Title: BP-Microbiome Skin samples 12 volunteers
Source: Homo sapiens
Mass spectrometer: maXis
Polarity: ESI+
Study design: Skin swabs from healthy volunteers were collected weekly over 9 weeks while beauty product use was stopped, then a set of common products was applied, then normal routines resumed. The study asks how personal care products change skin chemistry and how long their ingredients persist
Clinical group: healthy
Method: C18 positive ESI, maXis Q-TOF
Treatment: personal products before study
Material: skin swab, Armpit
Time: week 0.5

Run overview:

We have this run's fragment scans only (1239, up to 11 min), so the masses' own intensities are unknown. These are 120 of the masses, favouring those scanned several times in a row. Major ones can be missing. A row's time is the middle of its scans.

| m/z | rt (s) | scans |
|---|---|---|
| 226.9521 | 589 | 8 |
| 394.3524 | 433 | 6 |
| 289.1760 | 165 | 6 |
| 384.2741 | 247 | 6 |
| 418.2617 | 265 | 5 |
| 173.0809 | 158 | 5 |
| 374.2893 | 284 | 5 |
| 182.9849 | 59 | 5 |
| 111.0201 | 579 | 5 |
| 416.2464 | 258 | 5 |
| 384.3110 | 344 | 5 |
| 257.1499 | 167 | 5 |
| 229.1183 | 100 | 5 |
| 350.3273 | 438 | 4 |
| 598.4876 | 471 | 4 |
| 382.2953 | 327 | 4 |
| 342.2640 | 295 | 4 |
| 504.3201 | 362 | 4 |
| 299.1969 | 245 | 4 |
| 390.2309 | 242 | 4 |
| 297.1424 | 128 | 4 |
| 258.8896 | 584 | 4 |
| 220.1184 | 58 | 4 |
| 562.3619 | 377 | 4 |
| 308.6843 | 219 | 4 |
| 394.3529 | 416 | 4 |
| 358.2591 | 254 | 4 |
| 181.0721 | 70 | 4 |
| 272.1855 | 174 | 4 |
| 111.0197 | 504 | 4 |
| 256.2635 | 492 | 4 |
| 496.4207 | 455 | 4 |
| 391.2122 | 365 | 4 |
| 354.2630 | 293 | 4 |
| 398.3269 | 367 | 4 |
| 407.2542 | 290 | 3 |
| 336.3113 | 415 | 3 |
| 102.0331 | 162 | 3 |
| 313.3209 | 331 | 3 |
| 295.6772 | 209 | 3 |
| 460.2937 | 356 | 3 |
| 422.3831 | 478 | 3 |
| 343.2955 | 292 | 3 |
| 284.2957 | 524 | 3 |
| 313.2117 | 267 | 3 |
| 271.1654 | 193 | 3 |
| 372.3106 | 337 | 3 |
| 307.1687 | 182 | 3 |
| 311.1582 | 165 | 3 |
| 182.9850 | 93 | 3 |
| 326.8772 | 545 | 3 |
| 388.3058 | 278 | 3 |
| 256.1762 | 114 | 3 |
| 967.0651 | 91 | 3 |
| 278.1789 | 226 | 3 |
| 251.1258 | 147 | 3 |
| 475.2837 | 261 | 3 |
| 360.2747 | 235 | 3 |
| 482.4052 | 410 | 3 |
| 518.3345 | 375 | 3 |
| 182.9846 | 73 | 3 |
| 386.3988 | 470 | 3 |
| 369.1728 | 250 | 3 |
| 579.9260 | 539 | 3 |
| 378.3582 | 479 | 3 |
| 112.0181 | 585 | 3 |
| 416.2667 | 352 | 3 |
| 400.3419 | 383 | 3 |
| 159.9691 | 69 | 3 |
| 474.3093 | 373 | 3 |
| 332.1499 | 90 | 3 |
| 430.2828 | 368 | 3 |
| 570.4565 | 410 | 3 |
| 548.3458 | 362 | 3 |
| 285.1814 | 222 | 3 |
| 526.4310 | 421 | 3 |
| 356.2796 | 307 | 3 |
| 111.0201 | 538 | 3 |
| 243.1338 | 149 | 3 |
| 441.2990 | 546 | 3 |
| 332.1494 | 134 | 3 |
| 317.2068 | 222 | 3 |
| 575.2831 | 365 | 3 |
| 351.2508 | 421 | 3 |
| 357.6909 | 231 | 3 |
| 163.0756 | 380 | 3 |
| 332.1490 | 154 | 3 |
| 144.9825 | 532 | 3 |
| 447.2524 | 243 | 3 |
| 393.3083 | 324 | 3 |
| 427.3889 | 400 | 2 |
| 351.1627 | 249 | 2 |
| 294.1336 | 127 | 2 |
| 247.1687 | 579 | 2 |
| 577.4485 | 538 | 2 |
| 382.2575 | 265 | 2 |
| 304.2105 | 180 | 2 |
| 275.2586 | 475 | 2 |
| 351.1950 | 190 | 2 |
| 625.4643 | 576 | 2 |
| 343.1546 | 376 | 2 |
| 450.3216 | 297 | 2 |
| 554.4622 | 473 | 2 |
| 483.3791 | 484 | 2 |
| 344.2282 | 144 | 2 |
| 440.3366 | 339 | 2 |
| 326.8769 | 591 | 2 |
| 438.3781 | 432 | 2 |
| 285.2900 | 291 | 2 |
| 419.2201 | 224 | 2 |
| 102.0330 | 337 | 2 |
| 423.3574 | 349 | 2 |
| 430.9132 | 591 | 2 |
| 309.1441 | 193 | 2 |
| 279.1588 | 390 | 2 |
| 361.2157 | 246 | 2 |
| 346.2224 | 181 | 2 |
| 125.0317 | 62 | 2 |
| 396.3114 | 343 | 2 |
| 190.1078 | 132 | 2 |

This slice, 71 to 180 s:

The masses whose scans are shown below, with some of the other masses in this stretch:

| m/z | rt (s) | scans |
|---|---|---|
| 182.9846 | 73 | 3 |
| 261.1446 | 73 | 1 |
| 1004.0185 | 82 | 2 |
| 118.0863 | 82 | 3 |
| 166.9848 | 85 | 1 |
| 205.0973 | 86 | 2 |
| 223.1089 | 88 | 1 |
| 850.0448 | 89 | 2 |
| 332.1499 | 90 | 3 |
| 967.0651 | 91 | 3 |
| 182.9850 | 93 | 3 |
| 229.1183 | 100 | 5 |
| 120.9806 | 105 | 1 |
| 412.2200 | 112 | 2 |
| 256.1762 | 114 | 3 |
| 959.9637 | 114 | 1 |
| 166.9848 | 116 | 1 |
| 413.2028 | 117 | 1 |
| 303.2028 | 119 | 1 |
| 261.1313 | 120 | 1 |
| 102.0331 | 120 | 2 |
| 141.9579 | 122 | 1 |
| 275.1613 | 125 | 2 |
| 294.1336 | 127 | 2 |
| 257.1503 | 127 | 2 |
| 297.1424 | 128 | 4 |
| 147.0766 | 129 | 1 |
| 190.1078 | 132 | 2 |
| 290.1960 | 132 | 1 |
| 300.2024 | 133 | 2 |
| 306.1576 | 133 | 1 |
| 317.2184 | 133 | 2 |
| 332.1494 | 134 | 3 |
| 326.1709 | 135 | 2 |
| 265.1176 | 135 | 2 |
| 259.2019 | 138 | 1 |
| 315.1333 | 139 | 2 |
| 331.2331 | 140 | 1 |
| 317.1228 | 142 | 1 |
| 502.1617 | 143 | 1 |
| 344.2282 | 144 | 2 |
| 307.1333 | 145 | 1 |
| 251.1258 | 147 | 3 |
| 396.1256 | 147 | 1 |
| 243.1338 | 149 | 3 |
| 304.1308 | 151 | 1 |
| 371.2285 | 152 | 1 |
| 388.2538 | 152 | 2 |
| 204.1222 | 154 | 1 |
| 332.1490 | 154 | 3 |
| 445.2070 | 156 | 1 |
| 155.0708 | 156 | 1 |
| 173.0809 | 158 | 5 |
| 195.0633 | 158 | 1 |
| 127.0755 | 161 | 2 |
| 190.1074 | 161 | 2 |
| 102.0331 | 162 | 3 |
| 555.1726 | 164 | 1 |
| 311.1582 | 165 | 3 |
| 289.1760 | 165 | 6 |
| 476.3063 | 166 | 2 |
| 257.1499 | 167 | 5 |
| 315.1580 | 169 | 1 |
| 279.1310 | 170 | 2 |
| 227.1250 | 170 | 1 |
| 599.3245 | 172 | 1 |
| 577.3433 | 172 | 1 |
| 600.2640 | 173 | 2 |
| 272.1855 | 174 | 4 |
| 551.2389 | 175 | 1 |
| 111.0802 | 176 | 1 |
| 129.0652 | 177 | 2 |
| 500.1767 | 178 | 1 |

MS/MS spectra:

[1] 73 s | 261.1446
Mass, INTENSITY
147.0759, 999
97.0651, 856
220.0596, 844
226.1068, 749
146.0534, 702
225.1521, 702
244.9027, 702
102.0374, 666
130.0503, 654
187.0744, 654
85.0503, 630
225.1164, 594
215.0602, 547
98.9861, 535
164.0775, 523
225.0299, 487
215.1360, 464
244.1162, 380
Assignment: Mass differences fit NH3 to 244.1162, H2O + NH3 to 226.1068.

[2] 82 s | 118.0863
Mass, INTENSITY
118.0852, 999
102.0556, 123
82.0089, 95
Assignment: Ion formula C5H12NO2+; adduct and structure open.
Annotated peaks: 102.0556 C4H8NO2+ | 118.0852 C5H12NO2+ precursor

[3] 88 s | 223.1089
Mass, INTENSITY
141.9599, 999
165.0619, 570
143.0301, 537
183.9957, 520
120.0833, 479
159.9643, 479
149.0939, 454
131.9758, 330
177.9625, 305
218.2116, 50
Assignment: Best ion formula, uncertain: C11H15N2O3+. This scan alone may not settle the call. Some main peaks are unassigned, so the spectrum may be mixed.

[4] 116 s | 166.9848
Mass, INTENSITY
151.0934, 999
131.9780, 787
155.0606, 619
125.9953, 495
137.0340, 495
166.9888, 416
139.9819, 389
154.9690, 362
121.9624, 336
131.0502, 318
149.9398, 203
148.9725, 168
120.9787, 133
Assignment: Mass differences fit CH3NO to 121.9624, CH2O2 to 120.9787.

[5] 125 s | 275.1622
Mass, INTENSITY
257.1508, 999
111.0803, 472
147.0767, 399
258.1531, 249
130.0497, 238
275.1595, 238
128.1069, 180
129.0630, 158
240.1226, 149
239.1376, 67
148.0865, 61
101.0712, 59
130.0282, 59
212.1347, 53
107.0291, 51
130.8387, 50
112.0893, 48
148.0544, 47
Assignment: Ion C12H23N2O5+, likely [M+H]+ of C12H22N2O5; structure open. Likely class: Carboxylic acids and derivatives.
Annotated peaks: 101.0712 C4H9N2O+ | 111.0803 C7H11O+ | 128.1069 C7H14NO+ | 130.0497 C5H8NO3+ | 147.0767 C5H11N2O3+ | 239.1376 C12H19N2O3+ | 240.1226 C12H18NO4+ | 257.1508 C12H21N2O4+ | 275.1595 C12H23N2O5+ precursor

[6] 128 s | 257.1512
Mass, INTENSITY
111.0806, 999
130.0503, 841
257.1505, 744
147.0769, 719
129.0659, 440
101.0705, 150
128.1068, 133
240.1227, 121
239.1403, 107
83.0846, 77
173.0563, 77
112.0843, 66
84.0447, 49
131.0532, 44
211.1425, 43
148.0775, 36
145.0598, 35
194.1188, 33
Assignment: Appears at about the same time as scan 5, and the two masses fit one molecule, C12H22N2O5, as [M+H]+ there and [M+H-H2O]+ here. The ion is then C12H21N2O4+.
Annotated peaks: 83.0846 C6H11+ | 84.0447 C4H6NO+ | 101.0705 C4H9N2O+ | 111.0806 C7H11O+ | 128.1068 C7H14NO+ | 129.0659 C5H9N2O2+ | 130.0503 C5H8NO3+ | 147.0769 C5H11N2O3+ | 173.0563 C6H9N2O4+ | 211.1425 C11H19N2O2+ | 239.1403 C12H19N2O3+ | 240.1227 C12H18NO4+ | 257.1505 C12H21N2O4+ precursor

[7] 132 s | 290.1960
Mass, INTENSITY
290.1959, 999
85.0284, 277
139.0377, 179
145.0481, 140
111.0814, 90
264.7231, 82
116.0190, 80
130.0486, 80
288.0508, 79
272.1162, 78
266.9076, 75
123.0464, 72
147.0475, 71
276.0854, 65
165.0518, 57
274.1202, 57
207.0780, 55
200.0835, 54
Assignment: By mass alone: 111.0814 C7H11O+, 85.0284 C4H5O2+.

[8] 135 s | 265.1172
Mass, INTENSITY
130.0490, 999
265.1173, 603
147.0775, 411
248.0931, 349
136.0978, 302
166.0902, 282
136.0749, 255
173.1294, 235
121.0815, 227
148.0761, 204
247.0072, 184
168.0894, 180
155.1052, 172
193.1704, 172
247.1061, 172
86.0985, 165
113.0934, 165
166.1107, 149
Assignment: [M+H]+ of C13H16N2O4; a weak lead is Phenylacetylglutamine, NC(=O)CCC(NC(=O)Cc1ccccc1)C(=O)O or something close to it.
Possible structures for C13H16N2O4 [M+H]+ (probability): Phenylacetylglutamine, NC(=O)CCC(NC(=O)Cc1ccccc1)C(=O)O 43% | not listed 57%
Annotated peaks: 130.0490 C5H8NO3+ | 136.0749 C8H10NO+ | 147.0775 C5H11N2O3+ | 148.0761 C9H10NO+ | 155.1052 C9H15O2+ | 247.1061 C13H15N2O3+ | 248.0931 C13H14NO4+ | 265.1173 C13H17N2O4+ precursor

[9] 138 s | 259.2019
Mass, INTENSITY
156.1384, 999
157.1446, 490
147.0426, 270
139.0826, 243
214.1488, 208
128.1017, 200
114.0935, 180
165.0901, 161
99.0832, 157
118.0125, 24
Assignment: Tentative formulas, best first: C13H27N2O3+ 0.14.

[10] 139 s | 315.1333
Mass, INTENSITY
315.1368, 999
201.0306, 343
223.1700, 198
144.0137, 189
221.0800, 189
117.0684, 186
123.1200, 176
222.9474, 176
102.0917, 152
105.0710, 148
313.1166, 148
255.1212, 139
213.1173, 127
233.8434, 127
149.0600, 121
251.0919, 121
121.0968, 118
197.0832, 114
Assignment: Best ion formula, uncertain: C12H24N2NaO4S+. This ion alone may not settle the call.
Annotated peaks: 102.0917 C5H12NO+ | 105.0710 C8H9+ | 121.0968 C4H13N2O2+ | 149.0600 C9H9O2+ | 197.0832 C7H17O4S+ | 201.0306 C5H10N2NaO3S+ | 315.1368 C12H24N2NaO4S+ precursor

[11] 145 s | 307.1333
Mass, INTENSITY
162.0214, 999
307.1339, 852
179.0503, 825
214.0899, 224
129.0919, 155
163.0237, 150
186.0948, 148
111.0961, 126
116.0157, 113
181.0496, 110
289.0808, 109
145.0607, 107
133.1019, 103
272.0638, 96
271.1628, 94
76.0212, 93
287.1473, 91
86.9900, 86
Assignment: Best ion formula, uncertain: C12H23N2O5S+.
Possible structures for C12H22N2O5S [M+H]+ (probability): CCCCC(O)CC(=O)NC(CS)C(=O)NCC(=O)O (in silico) 11% | not listed 89%
Annotated peaks: 76.0212 C2H6NS+ | 86.9900 C3H3OS+ | 116.0157 C4H6NOS+ | 129.0919 C7H13O2+ | 133.1019 C10H13+ | 145.0607 C5H9N2O3+ | 162.0214 C5H8NO3S+ | 181.0496 C9H9O4+ | 186.0948 C9H16NOS+ | 214.0899 C10H16NO2S+ | 307.1339 C12H23N2O5S+ precursor

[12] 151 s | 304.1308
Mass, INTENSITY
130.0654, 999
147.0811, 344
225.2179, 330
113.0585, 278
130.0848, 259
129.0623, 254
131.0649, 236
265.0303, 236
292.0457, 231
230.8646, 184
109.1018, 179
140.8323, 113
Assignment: Best ion formula, uncertain: C15H18N3O4+.
Possible structures for C15H17N3O4 [M+H]+ (probability): indol-3-ylacetylglutamine, NC(=O)CCC(NC(=O)Cc1c[nH]c2ccccc12)C(=O)O 46% | not listed 54%
Annotated peaks: 109.1018 C8H13+ | 130.0654 C9H8N+ | 130.0848 C6H12NO2+ | 147.0811 C10H11O+

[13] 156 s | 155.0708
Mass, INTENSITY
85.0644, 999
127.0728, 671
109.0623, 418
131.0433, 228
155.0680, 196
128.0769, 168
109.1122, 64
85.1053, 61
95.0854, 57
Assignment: Ion formula C8H11O3+; adduct and structure open. This scan alone may not settle the call.

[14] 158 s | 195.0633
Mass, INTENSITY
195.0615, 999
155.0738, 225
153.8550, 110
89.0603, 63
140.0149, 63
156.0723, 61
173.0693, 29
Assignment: Ion formula C8H12NaO4+; adduct and structure open. This ion alone may not settle the call.

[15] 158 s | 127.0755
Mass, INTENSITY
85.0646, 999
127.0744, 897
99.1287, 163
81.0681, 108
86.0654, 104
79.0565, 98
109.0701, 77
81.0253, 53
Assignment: Ion C7H11O2+, likely [M+H]+ of C7H10O2; structure open. This scan alone may not settle the call.
Possible structures for C7H10O2 [M+H]+ (probability): CC1CC(C)C(=O)C1=O 27% | penta-1,2-dienyl acetate, CCC=C=COC(C)=O 8% | 1-(2-methylcyclopropyl)propane-1,2-dione, CC(=O)C(=O)C1CC1C 5% | not listed 60%
Annotated peaks: 85.0646 C5H9O+ | 127.0744 C7H11O2+ precursor

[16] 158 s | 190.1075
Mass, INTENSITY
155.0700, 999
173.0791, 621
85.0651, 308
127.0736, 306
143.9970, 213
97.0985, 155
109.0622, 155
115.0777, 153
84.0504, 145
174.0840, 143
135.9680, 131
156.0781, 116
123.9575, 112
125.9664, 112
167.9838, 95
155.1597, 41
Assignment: Ion formula C8H16NO4+; adduct and structure open.
Annotated peaks: 85.0651 C5H9O+ | 155.0700 C8H11O3+ | 173.0791 C8H13O4+

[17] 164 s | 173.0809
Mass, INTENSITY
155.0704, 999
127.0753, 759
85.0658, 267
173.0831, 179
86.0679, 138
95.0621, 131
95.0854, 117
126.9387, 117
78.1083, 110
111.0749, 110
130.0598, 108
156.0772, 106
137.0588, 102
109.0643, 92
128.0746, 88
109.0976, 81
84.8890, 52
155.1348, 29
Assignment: Ion C8H13O4+, likely [M+H]+ of C8H12O4; structure open.
Annotated peaks: 85.0658 C5H9O+ | 95.0854 C7H11+ | 109.0643 C7H9O+ | 127.0753 C7H11O2+ | 137.0588 C8H9O2+ | 155.0704 C8H11O3+

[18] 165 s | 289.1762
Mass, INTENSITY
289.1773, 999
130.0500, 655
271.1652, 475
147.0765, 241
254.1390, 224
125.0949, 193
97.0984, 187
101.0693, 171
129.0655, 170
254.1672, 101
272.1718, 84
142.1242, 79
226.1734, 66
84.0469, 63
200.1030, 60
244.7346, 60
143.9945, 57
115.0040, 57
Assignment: Ion C13H25N2O5+, likely [M+H]+ of C13H24N2O5; structure open.
Possible structures for C13H24N2O5 [M+H]+ (probability): 5-amino-2-(3-hydroxyoctanoylamino)-5-oxopentanoic acid, CCCCCC(O)CC(=O)NC(CCC(N)=O)C(=O)O (in silico) 18% | CCCCC(C)(O)CC(=O)NC(CCC(N)=O)C(=O)O 6% | not listed 76%
Annotated peaks: 101.0693 C4H9N2O+ | 125.0949 C8H13O+ | 129.0655 C5H9N2O2+ | 130.0500 C5H8NO3+ | 147.0765 C5H11N2O3+ | 254.1390 C13H20NO4+ | 271.1652 C13H23N2O4+ | 289.1773 C13H25N2O5+ precursor

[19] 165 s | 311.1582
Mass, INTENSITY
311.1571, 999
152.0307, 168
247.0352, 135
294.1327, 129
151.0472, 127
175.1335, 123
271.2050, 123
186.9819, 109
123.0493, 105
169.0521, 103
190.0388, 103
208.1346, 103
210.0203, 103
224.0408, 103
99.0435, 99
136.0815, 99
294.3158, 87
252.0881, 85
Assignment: Elutes with scan 18, and the two masses fit one molecule, C13H24N2O5, as [M+H]+ there and [M+Na]+ here. The ion is then C13H24N2NaO5+.

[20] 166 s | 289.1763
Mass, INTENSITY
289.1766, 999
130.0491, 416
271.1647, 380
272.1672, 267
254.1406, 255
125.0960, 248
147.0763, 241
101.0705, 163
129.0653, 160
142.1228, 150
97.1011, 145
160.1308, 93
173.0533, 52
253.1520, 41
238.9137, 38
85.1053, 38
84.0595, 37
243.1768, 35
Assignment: Ion C13H25N2O5+, likely [M+H]+ of C13H24N2O5; structure open.
Possible structures for C13H24N2O5 [M+H]+ (probability): 5-amino-2-(3-hydroxyoctanoylamino)-5-oxopentanoic acid, CCCCCC(O)CC(=O)NC(CCC(N)=O)C(=O)O (in silico) 17% | CCCCC(C)(O)CC(=O)NC(CCC(N)=O)C(=O)O 6% | not listed 77%
Annotated peaks: 97.1011 C7H13+ | 101.0705 C4H9N2O+ | 125.0960 C8H13O+ | 129.0653 C5H9N2O2+ | 130.0491 C5H8NO3+ | 142.1228 C8H16NO+ | 147.0763 C5H11N2O3+ | 254.1406 C13H20NO4+ | 271.1647 C13H23N2O4+ | 289.1766 C13H25N2O5+ precursor

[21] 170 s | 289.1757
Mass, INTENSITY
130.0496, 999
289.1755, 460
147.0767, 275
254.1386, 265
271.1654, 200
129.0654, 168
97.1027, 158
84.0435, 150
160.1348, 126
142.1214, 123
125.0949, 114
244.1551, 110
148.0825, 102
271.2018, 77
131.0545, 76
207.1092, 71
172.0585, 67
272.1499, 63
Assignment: Ion C13H25N2O5+, likely [M+H]+ of C13H24N2O5; structure open. Likely class: Carboxylic acids and derivatives.
Possible structures for C13H24N2O5 [M+H]+ (probability): 5-amino-2-(3-hydroxyoctanoylamino)-5-oxopentanoic acid, CCCCCC(O)CC(=O)NC(CCC(N)=O)C(=O)O (in silico) 18% | CCCCC(C)(O)CC(=O)NC(CCC(N)=O)C(=O)O 6% | not listed 76%
Annotated peaks: 84.0435 C4H6NO+ | 125.0949 C8H13O+ | 129.0654 C5H9N2O2+ | 130.0496 C5H8NO3+ | 142.1214 C8H16NO+ | 147.0767 C5H11N2O3+ | 244.1551 C12H22NO4+ | 254.1386 C13H20NO4+ | 271.1654 C13H23N2O4+ | 272.1499 C13H22NO5+ | 289.1755 C13H25N2O5+ precursor

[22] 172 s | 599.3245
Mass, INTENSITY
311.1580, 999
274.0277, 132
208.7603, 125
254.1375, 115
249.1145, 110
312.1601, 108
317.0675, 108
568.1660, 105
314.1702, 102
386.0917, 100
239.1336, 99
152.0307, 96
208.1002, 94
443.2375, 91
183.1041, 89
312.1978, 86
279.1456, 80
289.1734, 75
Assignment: Ion C26H48N4NaO10+, likely [2M+Na]+ of C13H24N2O5; structure open. This ion alone may not settle the call.
Annotated peaks: 239.1336 C7H19N4O5+ | 312.1978 C20H26NO2+

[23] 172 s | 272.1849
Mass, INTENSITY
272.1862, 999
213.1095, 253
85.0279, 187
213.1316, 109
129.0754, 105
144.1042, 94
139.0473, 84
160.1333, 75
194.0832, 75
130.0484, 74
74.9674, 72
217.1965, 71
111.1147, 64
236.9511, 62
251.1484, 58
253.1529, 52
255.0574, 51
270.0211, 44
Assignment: Best ion formula, uncertain: C14H26NO4+. This scan alone may not settle the call.

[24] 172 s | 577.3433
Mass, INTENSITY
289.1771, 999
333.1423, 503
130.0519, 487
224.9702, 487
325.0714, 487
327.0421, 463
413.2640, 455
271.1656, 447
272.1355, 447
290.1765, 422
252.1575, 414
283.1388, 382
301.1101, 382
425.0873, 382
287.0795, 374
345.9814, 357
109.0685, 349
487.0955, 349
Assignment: Comes out with scan 22, and together they fit one molecule, C13H24N2O5, as [2M+Na]+ there and [2M+H]+ here. The ion is then C26H49N4O10+.
Annotated peaks: 271.1656 C13H23N2O4+ | 272.1355 C9H22NO8+ | 290.1765 C17H24NO3+ | 333.1423 C12H21N4O7+ | 413.2640 C21H37N2O6+

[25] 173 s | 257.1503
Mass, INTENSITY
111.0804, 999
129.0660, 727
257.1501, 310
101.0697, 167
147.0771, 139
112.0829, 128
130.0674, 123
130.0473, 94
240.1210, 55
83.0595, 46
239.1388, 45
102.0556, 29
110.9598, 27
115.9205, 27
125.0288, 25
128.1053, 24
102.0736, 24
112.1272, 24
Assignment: Ion C12H21N2O4+, likely [M+H]+ of C12H20N2O4; structure open. Likely class: Carboxylic acids and derivatives.
Annotated peaks: 83.0595 C4H7N2+ | 101.0697 C4H9N2O+ | 111.0804 C7H11O+ | 129.0660 C5H9N2O2+ | 147.0771 C5H11N2O3+ | 239.1388 C12H19N2O3+ | 240.1210 C12H18NO4+ | 257.1501 C12H21N2O4+ precursor

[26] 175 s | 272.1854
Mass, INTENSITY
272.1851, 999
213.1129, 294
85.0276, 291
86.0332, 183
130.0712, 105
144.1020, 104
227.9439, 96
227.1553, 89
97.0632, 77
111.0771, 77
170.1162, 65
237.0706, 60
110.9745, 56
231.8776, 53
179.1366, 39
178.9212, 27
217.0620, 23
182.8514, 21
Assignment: Fragments are those of a acylcarnitine. Mass fits CAR 7:1, C14H25NO4, as [M+H]+.
Annotated peaks: 85.0276 C4H5O2+ | 97.0632 C6H9O+ | 144.1020 C7H14NO2+ | 170.1162 C9H16NO2+ | 213.1129 C11H17O4+ | 272.1851 C14H26NO4+ precursor

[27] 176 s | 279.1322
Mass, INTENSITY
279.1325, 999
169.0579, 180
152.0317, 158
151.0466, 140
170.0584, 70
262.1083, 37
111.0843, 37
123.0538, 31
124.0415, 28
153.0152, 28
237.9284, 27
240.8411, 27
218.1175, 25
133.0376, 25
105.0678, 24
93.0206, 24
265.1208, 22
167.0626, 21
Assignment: Comes out with scan 25, and the two masses fit one molecule, C12H20N2O4, as [M+H]+ there and [M+Na]+ here. The ion is then C12H20N2NaO4+.
Annotated peaks: 133.0376 C5H6N2NaO+ | 151.0466 C5H8N2NaO2+ | 152.0317 C5H7NNaO3+ | 153.0152 C5H6NaO4+ | 169.0579 C5H10N2NaO3+ | 279.1325 C12H20N2NaO4+ precursor

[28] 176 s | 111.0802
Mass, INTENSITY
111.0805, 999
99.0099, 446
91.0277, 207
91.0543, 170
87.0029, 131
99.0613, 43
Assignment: Best ion formula, uncertain: C7H11O+. Possibly formed in the source.

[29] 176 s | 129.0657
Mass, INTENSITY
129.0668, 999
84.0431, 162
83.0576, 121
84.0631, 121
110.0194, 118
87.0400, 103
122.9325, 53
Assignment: Ion formula C5H9N2O2+; adduct and structure open. Possibly formed in the source.

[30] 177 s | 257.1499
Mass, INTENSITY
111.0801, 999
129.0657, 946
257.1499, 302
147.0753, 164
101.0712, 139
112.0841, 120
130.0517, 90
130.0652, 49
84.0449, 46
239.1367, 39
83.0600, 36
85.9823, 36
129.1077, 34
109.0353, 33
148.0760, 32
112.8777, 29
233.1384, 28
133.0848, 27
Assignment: Ion C12H21N2O4+, likely [M+H]+ of C12H20N2O4; structure open.
Annotated peaks: 84.0449 C4H6NO+ | 101.0712 C4H9N2O+ | 111.0801 C7H11O+ | 129.0657 C5H9N2O2+ | 130.0652 C9H8N+ | 147.0753 C5H11N2O3+ | 257.1499 C12H21N2O4+ precursor

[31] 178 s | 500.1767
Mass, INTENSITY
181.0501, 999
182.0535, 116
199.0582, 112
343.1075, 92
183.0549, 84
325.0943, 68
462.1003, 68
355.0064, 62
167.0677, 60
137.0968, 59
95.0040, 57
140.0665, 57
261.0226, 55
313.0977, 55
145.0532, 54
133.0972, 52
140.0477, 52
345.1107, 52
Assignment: Ion C22H30NO12+, likely [M+NH4]+ of C22H26O12; structure open. Likely class: Tannins.
Possible structures for C22H26O12 [M+NH4]+ (probability): 4-Hydroxy-2-methoxyphenol 1-O-(6-O-syringoyl)glucoside, COc1cc(O)ccc1OC1OC(COC(=O)c2cc(OC)c(O)c(OC)c2)C(O)C(O)C1O 23% | COc1cc(OC2OC(COC(=O)c3cc(OC)c(O)c(OC)c3)C(O)C(O)C2O)ccc1O 12% | not listed 65%
Annotated peaks: 137.0968 C9H13O+ | 181.0501 C9H9O4+ | 199.0582 C9H11O5+ | 261.0226 C9H9O9+ | 325.0943 C15H17O8+

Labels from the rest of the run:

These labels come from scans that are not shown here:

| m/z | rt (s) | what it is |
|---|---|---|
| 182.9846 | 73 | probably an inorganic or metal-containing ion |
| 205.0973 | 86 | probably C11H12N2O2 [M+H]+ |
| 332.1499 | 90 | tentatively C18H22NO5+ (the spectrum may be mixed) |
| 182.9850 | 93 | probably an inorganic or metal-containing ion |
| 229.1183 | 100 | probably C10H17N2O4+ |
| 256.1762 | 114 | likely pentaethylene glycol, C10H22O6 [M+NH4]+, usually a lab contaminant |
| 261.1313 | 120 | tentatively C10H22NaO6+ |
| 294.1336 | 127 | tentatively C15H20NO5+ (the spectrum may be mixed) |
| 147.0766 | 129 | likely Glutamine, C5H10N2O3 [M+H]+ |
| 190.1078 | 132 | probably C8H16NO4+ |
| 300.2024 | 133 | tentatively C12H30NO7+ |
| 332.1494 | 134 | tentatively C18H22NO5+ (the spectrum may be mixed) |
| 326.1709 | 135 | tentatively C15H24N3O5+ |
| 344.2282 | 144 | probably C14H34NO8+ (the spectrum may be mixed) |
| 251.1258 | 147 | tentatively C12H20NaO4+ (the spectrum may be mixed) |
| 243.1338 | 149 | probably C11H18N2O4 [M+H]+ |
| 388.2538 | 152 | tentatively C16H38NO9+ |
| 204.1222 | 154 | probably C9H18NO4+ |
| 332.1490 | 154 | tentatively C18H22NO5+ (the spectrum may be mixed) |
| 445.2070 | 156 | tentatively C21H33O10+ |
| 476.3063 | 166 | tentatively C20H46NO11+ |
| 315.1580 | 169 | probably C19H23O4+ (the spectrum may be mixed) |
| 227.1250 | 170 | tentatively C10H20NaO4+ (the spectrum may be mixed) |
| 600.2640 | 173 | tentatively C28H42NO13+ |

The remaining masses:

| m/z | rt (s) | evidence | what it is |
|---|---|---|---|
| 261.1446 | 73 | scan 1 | unknown |
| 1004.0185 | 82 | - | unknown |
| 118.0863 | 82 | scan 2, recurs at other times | C5H12NO2+ (perhaps background, or a peak's tail) |
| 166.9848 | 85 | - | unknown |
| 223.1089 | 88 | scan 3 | tentatively C11H15N2O3+ (the spectrum may be mixed) |
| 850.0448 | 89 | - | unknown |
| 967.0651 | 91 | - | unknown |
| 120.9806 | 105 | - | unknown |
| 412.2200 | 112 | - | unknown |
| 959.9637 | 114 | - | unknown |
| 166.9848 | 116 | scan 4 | unknown |
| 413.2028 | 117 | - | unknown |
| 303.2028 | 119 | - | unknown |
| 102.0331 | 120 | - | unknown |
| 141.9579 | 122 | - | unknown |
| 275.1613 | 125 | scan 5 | probably C12H22N2O5 [M+H]+ |
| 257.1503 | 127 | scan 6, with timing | probably [M+H-H2O]+ of the molecule that gives 275.1613 (C12H22N2O5) |
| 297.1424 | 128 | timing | probably [M+Na]+ of the molecule that gives 275.1613 (C12H22N2O5) |
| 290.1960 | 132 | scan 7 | unknown |
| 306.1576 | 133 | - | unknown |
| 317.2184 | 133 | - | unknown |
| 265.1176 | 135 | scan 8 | tentatively Phenylacetylglutamine or an isomer, C13H16N2O4 [M+H]+ |
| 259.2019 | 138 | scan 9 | unknown |
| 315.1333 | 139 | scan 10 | tentatively C12H24N2NaO4S+ |
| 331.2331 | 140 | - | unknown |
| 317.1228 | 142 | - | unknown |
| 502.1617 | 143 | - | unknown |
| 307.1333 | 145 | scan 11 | tentatively C12H23N2O5S+ |
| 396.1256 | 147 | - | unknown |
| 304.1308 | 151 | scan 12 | tentatively C15H18N3O4+ |
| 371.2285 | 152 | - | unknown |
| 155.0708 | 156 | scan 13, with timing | probably [M+H-H2O]+ of the molecule that gives 173.0809 (C8H12O4) |
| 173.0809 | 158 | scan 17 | probably C8H12O4 [M+H]+ |
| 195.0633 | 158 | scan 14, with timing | probably [M+Na]+ of the molecule that gives 173.0809 (C8H12O4) |
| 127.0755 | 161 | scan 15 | probably C7H10O2 [M+H]+ |
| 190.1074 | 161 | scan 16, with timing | probably [M+NH4]+ of the molecule that gives 173.0809 (C8H12O4) |
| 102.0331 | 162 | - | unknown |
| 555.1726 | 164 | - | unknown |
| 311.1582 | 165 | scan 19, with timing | probably [M+Na]+ of the molecule that gives 289.1760 (C13H24N2O5) |
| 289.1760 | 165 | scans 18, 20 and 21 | probably C13H24N2O5 [M+H]+ |
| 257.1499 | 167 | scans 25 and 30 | probably C12H20N2O4 [M+H]+ |
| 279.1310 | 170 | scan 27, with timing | probably [M+Na]+ of the molecule that gives 257.1499 (C12H20N2O4) |
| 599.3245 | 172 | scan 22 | probably C13H24N2O5 [2M+Na]+ |
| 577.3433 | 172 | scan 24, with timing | probably [2M+H]+ of the molecule that gives 599.3245 (C13H24N2O5) |
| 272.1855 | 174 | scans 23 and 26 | CAR 7:1, C14H25NO4 [M+H]+ |
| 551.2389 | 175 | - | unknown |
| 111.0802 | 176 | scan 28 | tentatively C7H11O+ |
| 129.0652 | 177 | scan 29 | probably C5H9N2O2+ |
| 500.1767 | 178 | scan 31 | probably C22H26O12 [M+NH4]+ |

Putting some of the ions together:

- At 125 s, 3 masses probably come from one molecule, C12H22N2O5: 275.1613 [M+H]+, 297.1424 [M+Na]+ and 257.1503 [M+H-H2O]+.
- At 158 s, 4 masses probably come from one molecule, C8H12O4: 173.0809 [M+H]+, 195.0633 [M+Na]+, 190.1074 [M+NH4]+ and 155.0708 [M+H-H2O]+.
- At 165 s, 2 masses probably come from one molecule, C13H24N2O5: 289.1760 [M+H]+ and 311.1582 [M+Na]+.
- At 167 s, 2 masses probably come from one molecule, C12H20N2O4: 257.1499 [M+H]+ and 279.1310 [M+Na]+.
- At 172 s, 2 masses probably come from one molecule, C13H24N2O5: 599.3245 [2M+Na]+ and 577.3433 [2M+H]+.